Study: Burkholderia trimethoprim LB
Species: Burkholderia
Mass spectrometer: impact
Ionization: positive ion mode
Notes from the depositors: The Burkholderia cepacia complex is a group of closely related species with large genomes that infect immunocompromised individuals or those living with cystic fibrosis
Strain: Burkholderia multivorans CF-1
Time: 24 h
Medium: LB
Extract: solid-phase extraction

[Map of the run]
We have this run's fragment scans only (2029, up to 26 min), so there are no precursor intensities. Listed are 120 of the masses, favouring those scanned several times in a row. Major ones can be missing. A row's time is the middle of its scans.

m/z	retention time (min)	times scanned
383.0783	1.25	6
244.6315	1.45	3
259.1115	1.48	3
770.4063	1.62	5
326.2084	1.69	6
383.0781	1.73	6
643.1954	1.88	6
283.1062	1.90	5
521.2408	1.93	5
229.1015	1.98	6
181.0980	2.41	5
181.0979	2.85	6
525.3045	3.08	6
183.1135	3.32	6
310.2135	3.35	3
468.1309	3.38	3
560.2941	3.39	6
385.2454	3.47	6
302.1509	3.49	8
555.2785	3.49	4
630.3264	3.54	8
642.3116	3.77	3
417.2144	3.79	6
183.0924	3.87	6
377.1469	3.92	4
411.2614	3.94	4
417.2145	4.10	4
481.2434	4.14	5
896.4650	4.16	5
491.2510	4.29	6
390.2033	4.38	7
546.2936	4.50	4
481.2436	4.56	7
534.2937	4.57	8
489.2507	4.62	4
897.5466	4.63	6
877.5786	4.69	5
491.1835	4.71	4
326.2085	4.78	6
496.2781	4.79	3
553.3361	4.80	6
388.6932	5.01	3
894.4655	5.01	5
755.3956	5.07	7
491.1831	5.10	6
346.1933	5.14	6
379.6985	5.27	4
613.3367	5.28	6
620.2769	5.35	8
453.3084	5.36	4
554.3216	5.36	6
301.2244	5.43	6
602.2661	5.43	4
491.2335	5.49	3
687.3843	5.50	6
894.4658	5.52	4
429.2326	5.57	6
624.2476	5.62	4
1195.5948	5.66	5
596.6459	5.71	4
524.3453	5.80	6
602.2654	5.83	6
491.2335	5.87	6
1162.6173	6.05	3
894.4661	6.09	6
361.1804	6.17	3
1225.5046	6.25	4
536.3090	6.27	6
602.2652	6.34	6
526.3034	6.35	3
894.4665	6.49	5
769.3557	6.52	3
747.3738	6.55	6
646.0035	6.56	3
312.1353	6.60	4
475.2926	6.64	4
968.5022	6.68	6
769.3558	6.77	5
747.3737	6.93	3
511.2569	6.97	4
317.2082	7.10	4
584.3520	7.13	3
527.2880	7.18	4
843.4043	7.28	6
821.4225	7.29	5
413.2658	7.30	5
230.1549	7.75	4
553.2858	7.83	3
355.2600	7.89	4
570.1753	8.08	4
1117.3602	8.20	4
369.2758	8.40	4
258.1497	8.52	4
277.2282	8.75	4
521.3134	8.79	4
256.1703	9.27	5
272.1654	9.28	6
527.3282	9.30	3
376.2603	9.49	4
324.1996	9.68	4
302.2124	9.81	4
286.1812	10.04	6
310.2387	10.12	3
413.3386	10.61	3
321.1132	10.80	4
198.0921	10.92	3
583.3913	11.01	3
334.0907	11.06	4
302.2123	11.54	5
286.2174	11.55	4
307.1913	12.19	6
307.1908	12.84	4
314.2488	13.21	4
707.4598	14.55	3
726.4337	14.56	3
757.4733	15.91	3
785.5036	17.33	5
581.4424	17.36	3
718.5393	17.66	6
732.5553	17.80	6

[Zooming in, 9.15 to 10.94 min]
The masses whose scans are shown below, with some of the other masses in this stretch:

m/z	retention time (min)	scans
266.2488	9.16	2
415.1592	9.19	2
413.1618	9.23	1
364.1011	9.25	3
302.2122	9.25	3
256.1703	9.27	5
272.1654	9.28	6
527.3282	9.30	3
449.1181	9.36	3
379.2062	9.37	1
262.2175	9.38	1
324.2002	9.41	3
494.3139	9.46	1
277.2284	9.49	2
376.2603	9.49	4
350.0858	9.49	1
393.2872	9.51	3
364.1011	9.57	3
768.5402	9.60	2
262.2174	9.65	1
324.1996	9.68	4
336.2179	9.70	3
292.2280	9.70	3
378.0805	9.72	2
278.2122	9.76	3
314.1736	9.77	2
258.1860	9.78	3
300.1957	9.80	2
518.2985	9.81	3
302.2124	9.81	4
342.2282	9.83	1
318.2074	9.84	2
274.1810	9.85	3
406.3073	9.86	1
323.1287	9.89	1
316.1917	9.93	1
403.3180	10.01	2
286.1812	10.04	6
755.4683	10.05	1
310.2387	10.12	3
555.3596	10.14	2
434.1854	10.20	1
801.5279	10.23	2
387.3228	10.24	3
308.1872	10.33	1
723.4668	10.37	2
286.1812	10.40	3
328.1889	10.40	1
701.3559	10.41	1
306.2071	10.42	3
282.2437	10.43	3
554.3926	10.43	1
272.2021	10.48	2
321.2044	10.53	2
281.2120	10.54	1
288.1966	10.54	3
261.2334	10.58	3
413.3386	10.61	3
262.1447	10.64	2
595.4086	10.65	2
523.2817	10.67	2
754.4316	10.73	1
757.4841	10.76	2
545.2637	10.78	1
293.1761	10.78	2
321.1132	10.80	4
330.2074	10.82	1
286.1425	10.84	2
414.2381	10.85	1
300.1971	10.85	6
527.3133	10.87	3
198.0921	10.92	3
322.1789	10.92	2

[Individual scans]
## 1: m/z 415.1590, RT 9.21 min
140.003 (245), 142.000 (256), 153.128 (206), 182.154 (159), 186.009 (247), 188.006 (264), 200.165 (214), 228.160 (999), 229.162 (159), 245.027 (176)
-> Small ions: 153.128 C10H17O+.

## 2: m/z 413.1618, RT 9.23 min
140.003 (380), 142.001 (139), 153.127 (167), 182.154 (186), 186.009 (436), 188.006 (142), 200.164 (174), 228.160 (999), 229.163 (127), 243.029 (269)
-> Small ions: 153.127 C10H17O+.

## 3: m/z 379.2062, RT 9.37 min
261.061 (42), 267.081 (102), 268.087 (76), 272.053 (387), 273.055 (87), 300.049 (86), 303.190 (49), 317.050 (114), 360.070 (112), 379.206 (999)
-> Best ion formula, uncertain: C20H31N2O3S+. A better scan would help confirm this.

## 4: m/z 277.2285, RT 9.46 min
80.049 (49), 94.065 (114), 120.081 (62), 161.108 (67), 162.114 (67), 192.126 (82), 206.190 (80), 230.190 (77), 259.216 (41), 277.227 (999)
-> Best ion formula, uncertain: C17H29N2O+.
Peaks:
  80.049: C5H6N+
  94.065: C6H8N+
  120.081: C8H10N+
  161.108: C10H13N2+
  192.126: C11H16N2O+•
  206.190: C14H24N+ (C3H5NO lost)
  230.190: C16H24N+ (CH5NO lost)
  277.227: precursor

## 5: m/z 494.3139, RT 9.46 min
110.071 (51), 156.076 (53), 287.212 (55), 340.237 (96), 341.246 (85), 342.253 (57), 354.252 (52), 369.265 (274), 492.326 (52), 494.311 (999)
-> Small ions: 110.071 C5H8N3+. Possible markers: 110.071 (histidine immonium).

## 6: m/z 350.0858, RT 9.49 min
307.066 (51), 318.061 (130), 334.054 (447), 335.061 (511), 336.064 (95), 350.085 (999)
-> Ion C20H16NO3S+, likely [M+H]+ of C20H15NO3S; structure open.

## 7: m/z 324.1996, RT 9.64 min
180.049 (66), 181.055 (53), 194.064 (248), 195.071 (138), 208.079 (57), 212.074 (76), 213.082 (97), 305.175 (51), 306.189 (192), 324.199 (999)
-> Best ion formula, uncertain: C18H30NO2S+.
Peaks:
  180.049: C9H10NOS+
  181.055: C9H11NOS+•
  194.064: C10H12NOS+
  195.071: C10H13NOS+•
  208.079: C11H14NOS+
  212.074: C10H14NO2S+
  213.082: C10H15NO2S+•
  306.189: C18H28NOS+ (H2O lost)
  324.199: precursor

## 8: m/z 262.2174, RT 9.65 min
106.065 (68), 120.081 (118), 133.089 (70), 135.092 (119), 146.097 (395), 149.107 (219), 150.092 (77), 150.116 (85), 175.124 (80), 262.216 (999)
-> Best ion formula, uncertain: C17H28NO+.
Peaks:
  106.065: C7H8N+
  120.081: C8H10N+
  146.097: C10H12N+
  150.092: C9H12NO+
  262.216: precursor

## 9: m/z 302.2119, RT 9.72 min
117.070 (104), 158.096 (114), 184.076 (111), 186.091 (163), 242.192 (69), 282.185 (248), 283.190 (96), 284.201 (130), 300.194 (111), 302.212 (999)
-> Precursor loses H2O to 284.201. Candidate ion formulas, none certain: C19H28NO2+ 0.90. If right, neutral C19H27NO2, [M+H]+. Under C19H28NO2+: fragment formulas: 284.201 C19H26NO+, 242.192 C17H24N+, 186.091 C12H12NO+, 158.096 C11H12N+, 117.070 C9H9+.

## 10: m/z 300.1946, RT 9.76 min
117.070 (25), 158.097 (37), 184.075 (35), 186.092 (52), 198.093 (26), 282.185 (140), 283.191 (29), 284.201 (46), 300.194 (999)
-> The ion is C17H27NNaO2+. Another ion of the same compound would help confirm this.

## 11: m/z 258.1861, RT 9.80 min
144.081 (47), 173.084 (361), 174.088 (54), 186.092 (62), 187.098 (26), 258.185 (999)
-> Likely HMHQ, CCCCCCCc1[nH]c2ccccc2c(=O)c1C (C17H23NO, [M+H]+).
Ranked candidates for C17H23NO [M+H]+:
  HMHQ, CCCCCCCc1[nH]c2ccccc2c(=O)c1C: 83%
  something else: 17%
Peaks:
  144.081: C10H10N+
  173.084: C11H11NO+•
  186.092: C12H12NO+ from *CCc1[nH]c2ccccc2c(=O)c1C
  258.185: precursor

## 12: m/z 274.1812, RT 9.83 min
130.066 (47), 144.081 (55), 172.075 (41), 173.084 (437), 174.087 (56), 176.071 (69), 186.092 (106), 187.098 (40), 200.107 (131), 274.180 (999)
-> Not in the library, but it fragments like HMHQ (CCCCCCCc1nc2ccccc2c(O)c1C) offset by +15.9949 = +O. That gives C17H23NO2 ([M+H]+). Reads as an extra oxygen (hydroxylated or oxidized form). The link is tentative.
Peaks:
  130.066: C9H8N+
  144.081: C10H10N+
  172.075: C11H10NO+
  173.084: C11H11NO+•
  176.071: C10H10NO2+ (C7H14 lost)
  186.092: C12H12NO+ (C5H12O lost)
  200.107: C13H14NO+ (C4H10O lost)
  274.180: precursor

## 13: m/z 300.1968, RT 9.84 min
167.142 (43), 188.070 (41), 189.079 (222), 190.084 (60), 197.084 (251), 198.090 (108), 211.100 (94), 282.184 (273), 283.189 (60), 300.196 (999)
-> Ion C19H26NO2+, likely [M+H]+ of C19H25NO2; structure open. Class: Quinolines and derivatives. A better scan would help confirm this.
Peaks:
  189.079: C11H11NO2+•
  197.084: C13H11NO+•
  211.100: C14H13NO+•
  300.196: precursor

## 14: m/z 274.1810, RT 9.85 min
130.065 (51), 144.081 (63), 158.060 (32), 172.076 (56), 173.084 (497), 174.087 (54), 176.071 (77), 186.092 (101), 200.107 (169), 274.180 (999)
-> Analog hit: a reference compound | CCCCCCCCCc1c(C)c(O)c2ccccc2[n+]1[O-] | [M+H]+ | delta -28.0313 | -C2H4. So [M+H]+ of C17H23NO2.
Peaks:
  130.065: C9H8N+
  144.081: C10H10N+
  158.060: C10H8NO+
  172.076: C11H10NO+
  173.084: C11H11NO+•
  176.071: C10H10NO2+ (C7H14 lost)
  186.092: C12H12NO+ (C5H12O lost)
  200.107: C13H14NO+ (C4H10O lost)
  274.180: precursor

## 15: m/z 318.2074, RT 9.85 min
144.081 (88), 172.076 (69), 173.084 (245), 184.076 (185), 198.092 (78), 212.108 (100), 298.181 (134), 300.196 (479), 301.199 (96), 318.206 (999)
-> Precursor loses H2O to 300.196. Candidate ion formulas, none certain: C19H28NO3+ 0.96. If right, neutral C19H27NO3, [M+H]+. Under C19H28NO3+: assigned ions: 300.196 C19H26NO2+, 172.076 C11H10NO+, 144.081 C10H10N+.

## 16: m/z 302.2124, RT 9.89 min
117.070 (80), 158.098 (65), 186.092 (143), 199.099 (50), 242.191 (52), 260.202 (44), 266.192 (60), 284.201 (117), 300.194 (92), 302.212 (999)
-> Ion C19H28NO2+, likely [M+H]+ of C19H27NO2; structure open.
Peaks:
  117.070: C9H9+
  158.098: C11H12N+
  186.092: C12H12NO+
  242.191: C17H24N+ (C2H4O2 lost)
  260.202: C17H26NO+ (C2H2O lost)
  284.201: C19H26NO+ (H2O lost)
  302.212: precursor

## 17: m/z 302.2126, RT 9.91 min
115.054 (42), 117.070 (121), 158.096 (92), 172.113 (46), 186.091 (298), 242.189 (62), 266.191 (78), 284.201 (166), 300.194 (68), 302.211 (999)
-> Ion C19H28NO2+, likely [M+H]+ of C19H27NO2; structure open.
Peaks:
  115.054: C9H7+
  117.070: C9H9+
  158.096: C11H12N+
  172.113: C12H14N+
  186.091: C12H12NO+
  266.191: C19H24N+ (2 H2O lost)
  284.201: C19H26NO+ (H2O lost)
  302.211: precursor

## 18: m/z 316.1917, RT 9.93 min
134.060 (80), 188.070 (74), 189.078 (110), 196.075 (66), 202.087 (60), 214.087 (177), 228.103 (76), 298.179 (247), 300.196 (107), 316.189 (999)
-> Small ions: 134.060 C8H8NO+.

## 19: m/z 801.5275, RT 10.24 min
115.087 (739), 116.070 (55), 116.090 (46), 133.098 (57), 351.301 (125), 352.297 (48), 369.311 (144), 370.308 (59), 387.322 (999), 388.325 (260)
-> Small ions: 133.098 C5H13N2O2+, 116.070 C5H10NO2+, 115.087 C5H11N2O+.

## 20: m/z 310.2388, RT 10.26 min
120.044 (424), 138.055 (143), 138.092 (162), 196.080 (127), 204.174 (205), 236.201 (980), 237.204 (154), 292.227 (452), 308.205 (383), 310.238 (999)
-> Ion C18H32NO3+, likely [M+H]+ of C18H31NO3; structure open.
Peaks:
  120.044: C7H6NO+
  138.055: C7H8NO2+
  138.092: C8H12NO+
  204.174: C14H22N+
  236.201: C15H26NO+ (C3H6O2 lost)
  292.227: C18H30NO2+ (H2O lost)
  310.238: precursor

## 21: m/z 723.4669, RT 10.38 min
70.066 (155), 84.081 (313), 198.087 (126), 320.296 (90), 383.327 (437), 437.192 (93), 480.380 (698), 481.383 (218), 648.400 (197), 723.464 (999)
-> Small ions: 84.081 C5H10N+, 70.066 C4H8N+. Possible markers: 84.081 (lysine or pipecolate immonium), 70.066 (proline immonium).

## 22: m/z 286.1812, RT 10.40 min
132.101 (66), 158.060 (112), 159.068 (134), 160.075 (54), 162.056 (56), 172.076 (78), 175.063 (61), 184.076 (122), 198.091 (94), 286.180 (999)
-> Not annotated.

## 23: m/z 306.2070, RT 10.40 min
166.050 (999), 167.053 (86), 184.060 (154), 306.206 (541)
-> Best ion formula, uncertain: C18H28NO3+.
Peaks:
  166.050: C8H8NO3+
  306.206: precursor

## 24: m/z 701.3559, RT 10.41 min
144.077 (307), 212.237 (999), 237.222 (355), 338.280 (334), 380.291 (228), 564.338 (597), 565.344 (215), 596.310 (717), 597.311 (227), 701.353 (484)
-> Small ions: 144.077 C5H10N3O2+.

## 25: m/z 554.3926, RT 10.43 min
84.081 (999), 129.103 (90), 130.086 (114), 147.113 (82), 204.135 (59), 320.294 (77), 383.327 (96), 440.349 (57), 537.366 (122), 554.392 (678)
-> Ion C28H52N5O6+, likely [M+H]+ of C28H51N5O6; structure open. Class: Carboxylic acids and derivatives.
Peaks:
  84.081: C5H10N+
  129.103: C6H13N2O+
  130.086: C6H12NO2+
  147.113: C6H15N2O2+
  204.135: C8H18N3O3+
  440.349: C24H46N3O4+
  537.366: C28H49N4O6+ (NH3 lost)
  554.392: precursor

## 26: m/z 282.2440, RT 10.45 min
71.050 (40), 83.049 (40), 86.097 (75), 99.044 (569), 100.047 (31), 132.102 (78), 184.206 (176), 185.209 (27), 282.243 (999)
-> Best ion formula, uncertain: C17H32NO2+.
Peaks:
  71.050: C4H7O+
  83.049: C5H7O+
  86.097: C5H12N+
  99.044: C5H7O2+
  132.102: C6H14NO2+
  184.206: C12H26N+ (C5H6O2 lost)
  282.243: precursor

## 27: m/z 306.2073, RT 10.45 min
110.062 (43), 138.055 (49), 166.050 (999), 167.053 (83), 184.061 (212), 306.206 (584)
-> Best ion formula, uncertain: C18H28NO3+.
Peaks:
  138.055: C7H8NO2+
  166.050: C8H8NO3+
  306.206: precursor

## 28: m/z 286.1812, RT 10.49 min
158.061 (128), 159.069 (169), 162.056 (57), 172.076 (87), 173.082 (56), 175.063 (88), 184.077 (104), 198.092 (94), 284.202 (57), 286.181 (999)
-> Small ions: 172.076 C11H10NO+.

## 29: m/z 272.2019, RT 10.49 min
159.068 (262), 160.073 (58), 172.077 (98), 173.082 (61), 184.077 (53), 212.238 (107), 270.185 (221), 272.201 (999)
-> Likely 2-Nonylquinolin-4(1h)-One, CCCCCCCCCc1cc(=O)c2ccccc2[nH]1 or a close isomer (C18H25NO, [M+H]+).

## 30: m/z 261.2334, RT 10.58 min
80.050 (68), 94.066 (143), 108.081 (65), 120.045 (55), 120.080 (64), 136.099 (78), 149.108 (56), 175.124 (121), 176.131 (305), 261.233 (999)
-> Candidate ion formulas, none certain: C17H29N2+ 0.82. If right, neutral C17H28N2, [M+H]+. Under C17H29N2+: assigned product ions: 175.124 C11H15N2+, 149.108 C9H13N2+, 120.080 C8H10N+, 108.081 C7H10N+, 94.066 C6H8N+, 80.050 C5H6N+.

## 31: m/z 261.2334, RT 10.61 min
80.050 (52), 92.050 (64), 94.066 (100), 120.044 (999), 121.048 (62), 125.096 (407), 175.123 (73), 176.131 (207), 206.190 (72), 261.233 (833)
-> Small ions: 92.050 C6H6N+, 80.050 C5H6N+.

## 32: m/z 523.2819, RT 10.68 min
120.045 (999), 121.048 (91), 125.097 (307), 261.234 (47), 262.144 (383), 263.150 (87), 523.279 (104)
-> Best ion formula, uncertain: C30H39N2O6+. Class: Benzene and substituted derivatives.
Peaks:
  120.045: C7H6NO+
  125.097: C8H13O+
  262.144: C15H20NO3+
  523.279: precursor

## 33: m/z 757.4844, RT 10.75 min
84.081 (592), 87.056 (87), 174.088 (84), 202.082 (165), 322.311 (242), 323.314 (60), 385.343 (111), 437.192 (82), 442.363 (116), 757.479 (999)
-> Small ions: 174.088 C6H12N3O3+, 87.056 C3H7N2O+, 84.081 C5H10N+. Possible markers: 84.081 (lysine or pipecolate immonium).

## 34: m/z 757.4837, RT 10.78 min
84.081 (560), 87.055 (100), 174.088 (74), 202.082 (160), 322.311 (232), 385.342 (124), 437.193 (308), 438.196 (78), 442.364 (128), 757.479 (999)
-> Small ions: 174.088 C6H12N3O3+, 87.055 C3H7N2O+, 84.081 C5H10N+. Possible markers: 84.081 (lysine or pipecolate immonium).

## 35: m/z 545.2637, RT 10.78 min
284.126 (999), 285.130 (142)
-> Best ion formula, uncertain: C30H38N2NaO6+. Another ion of the same compound would help confirm this.
Peaks:
  284.126: C15H19NNaO3+

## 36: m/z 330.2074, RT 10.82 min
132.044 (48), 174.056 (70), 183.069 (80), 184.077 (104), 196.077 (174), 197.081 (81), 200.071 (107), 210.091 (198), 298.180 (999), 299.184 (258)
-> Ion C20H28NO3+, likely [M+H]+ of C20H27NO3; structure open.
Ranked candidates for C20H27NO3 [M+H]+:
  CCCCCCCCCc1[nH]c2ccccc2c(=O)c1C(=O)OC (in silico): 7%
  CCCCCCCCCC(=O)c1c(C(=O)OC)[nH]c2ccccc12 (in silico): 5%
  something else: 88%
Peaks:
  132.044: C8H6NO+
  174.056: C10H8NO2+
  184.077: C12H10NO+
  200.071: C12H10NO2+
  298.180: C19H24NO2+ (CH4O lost)

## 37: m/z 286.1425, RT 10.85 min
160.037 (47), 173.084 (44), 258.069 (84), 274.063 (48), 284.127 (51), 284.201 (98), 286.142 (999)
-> Ion C15H21NNaO3+, likely [M+Na]+ of C15H21NO3; structure open.

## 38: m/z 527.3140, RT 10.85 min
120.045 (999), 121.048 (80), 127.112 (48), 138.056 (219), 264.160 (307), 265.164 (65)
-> Comes out with scan 37, and the two masses fit one molecule, C15H21NO3, as [M+Na]+ there and [2M+H]+ here. So this ion is probably C30H43N2O6+.
Ranked candidates for C15H21NO3 [2M+H]+:
  N-octanoylanthranilic acid, CCCCCCCC(=O)Nc1ccccc1C(=O)O: 26%
  octanoyl 2-aminobenzoate, CCCCCCCC(=O)OC(=O)c1ccccc1N: 5%
  something else: 69%
Peaks:
  120.045: C7H6NO+
  127.112: C8H15O+
  138.056: C7H8NO2+
  264.160: C15H22NO3+

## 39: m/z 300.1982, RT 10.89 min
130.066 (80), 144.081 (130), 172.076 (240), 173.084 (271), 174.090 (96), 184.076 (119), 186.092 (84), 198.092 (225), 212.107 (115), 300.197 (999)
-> Small ions: 144.081 C10H10N+, 130.066 C9H8N+. Possible markers: 130.066 (indole methylene).

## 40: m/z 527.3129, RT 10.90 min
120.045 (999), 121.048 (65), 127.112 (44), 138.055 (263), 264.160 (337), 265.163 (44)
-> Comes out with scan 37, and the two masses fit one molecule, C15H21NO3, as [M+Na]+ there and [2M+H]+ here. So this ion is probably C30H43N2O6+.
Ranked candidates for C15H21NO3 [2M+H]+:
  N-octanoylanthranilic acid, CCCCCCCC(=O)Nc1ccccc1C(=O)O: 26%
  octanoyl 2-aminobenzoate, CCCCCCCC(=O)OC(=O)c1ccccc1N: 5%
  something else: 69%
Peaks:
  120.045: C7H6NO+
  127.112: C8H15O+
  138.055: C7H8NO2+
  264.160: C15H22NO3+

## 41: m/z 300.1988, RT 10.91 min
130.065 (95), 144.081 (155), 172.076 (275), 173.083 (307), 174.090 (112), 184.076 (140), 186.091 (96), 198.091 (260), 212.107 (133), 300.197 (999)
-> No annotation.

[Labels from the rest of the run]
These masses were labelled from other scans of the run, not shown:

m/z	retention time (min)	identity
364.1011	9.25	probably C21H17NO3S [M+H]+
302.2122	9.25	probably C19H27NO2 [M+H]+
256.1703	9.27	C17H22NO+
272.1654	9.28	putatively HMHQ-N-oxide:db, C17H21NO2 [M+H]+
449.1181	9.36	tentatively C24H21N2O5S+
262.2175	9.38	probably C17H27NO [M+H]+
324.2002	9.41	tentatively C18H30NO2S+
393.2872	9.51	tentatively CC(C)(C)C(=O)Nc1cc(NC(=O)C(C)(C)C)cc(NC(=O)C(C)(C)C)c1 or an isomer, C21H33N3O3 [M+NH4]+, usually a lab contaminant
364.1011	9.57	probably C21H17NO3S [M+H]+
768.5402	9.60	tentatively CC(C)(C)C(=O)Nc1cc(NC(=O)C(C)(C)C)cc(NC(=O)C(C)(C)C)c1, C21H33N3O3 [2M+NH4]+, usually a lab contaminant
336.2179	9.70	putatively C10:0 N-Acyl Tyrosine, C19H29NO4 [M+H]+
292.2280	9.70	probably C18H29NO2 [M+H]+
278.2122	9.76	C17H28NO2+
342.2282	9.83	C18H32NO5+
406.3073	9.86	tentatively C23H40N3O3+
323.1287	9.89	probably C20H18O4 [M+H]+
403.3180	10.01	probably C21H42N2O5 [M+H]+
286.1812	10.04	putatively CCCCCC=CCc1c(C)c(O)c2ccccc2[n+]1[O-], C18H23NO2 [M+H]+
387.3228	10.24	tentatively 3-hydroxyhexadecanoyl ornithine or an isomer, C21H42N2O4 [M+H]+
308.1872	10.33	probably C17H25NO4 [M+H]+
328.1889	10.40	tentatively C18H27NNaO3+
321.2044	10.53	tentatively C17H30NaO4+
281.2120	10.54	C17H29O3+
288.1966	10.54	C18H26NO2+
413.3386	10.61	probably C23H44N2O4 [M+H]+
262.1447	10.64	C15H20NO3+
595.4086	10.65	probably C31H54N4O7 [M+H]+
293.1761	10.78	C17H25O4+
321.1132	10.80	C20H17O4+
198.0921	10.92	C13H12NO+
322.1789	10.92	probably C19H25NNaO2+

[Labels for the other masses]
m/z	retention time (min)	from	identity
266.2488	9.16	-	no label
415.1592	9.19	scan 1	no label
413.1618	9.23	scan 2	no label
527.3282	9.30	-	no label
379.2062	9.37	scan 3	tentatively C20H31N2O3S+
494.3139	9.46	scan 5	no label
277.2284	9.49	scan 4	tentatively C17H29N2O+
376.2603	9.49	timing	probably [M+H]+ of the molecule that gives 393.2872 (C21H33N3O3), usually a lab contaminant
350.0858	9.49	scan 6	probably C20H15NO3S [M+H]+
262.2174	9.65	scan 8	tentatively C17H28NO+
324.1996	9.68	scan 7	tentatively C18H30NO2S+
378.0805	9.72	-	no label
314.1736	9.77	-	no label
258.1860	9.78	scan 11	likely HMHQ, C17H23NO [M+H]+
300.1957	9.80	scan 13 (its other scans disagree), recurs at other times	probably C19H25NO2 [M+H]+ (perhaps background, or a peak's tail)
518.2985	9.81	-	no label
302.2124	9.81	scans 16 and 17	probably C19H27NO2 [M+H]+
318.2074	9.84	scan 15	no label
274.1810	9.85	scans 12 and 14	probably C17H23NO2 [M+H]+
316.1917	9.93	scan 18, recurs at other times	no label (perhaps background, or a peak's tail)
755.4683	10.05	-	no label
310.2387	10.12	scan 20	probably C18H31NO3 [M+H]+
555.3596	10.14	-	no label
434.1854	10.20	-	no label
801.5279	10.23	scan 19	no label
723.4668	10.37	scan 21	no label
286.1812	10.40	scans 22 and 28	no label
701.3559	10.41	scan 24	no label
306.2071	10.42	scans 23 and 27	tentatively C18H28NO3+
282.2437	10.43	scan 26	tentatively C17H32NO2+
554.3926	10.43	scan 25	probably C28H51N5O6 [M+H]+
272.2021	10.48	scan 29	likely 2-Nonylquinolin-4(1h)-One or an isomer, C18H25NO [M+H]+
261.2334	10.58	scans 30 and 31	no label
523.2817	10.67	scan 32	tentatively C30H39N2O6+
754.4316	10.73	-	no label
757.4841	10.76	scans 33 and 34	no label
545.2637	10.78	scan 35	tentatively C30H38N2NaO6+
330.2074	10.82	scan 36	probably C20H27NO3 [M+H]+
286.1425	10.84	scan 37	probably C15H21NO3 [M+Na]+
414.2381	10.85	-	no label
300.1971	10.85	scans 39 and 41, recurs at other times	no label (perhaps background, or a peak's tail)
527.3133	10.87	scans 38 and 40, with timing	probably [2M+H]+ of the molecule that gives 286.1425 (C15H21NO3)

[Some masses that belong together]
- At 9.51 min, 2 masses probably come from one molecule, tentatively CC(C)(C)C(=O)Nc1cc(NC(=O)C(C)(C)C)cc(NC(=O)C(C)(C)C)c1 or an isomer (C21H33N3O3), usually a lab contaminant: 393.2872 [M+NH4]+ and 376.2603 [M+H]+.
- At 10.84 min, 2 masses probably come from one molecule, C15H21NO3: 286.1425 [M+Na]+ and 527.3133 [2M+H]+.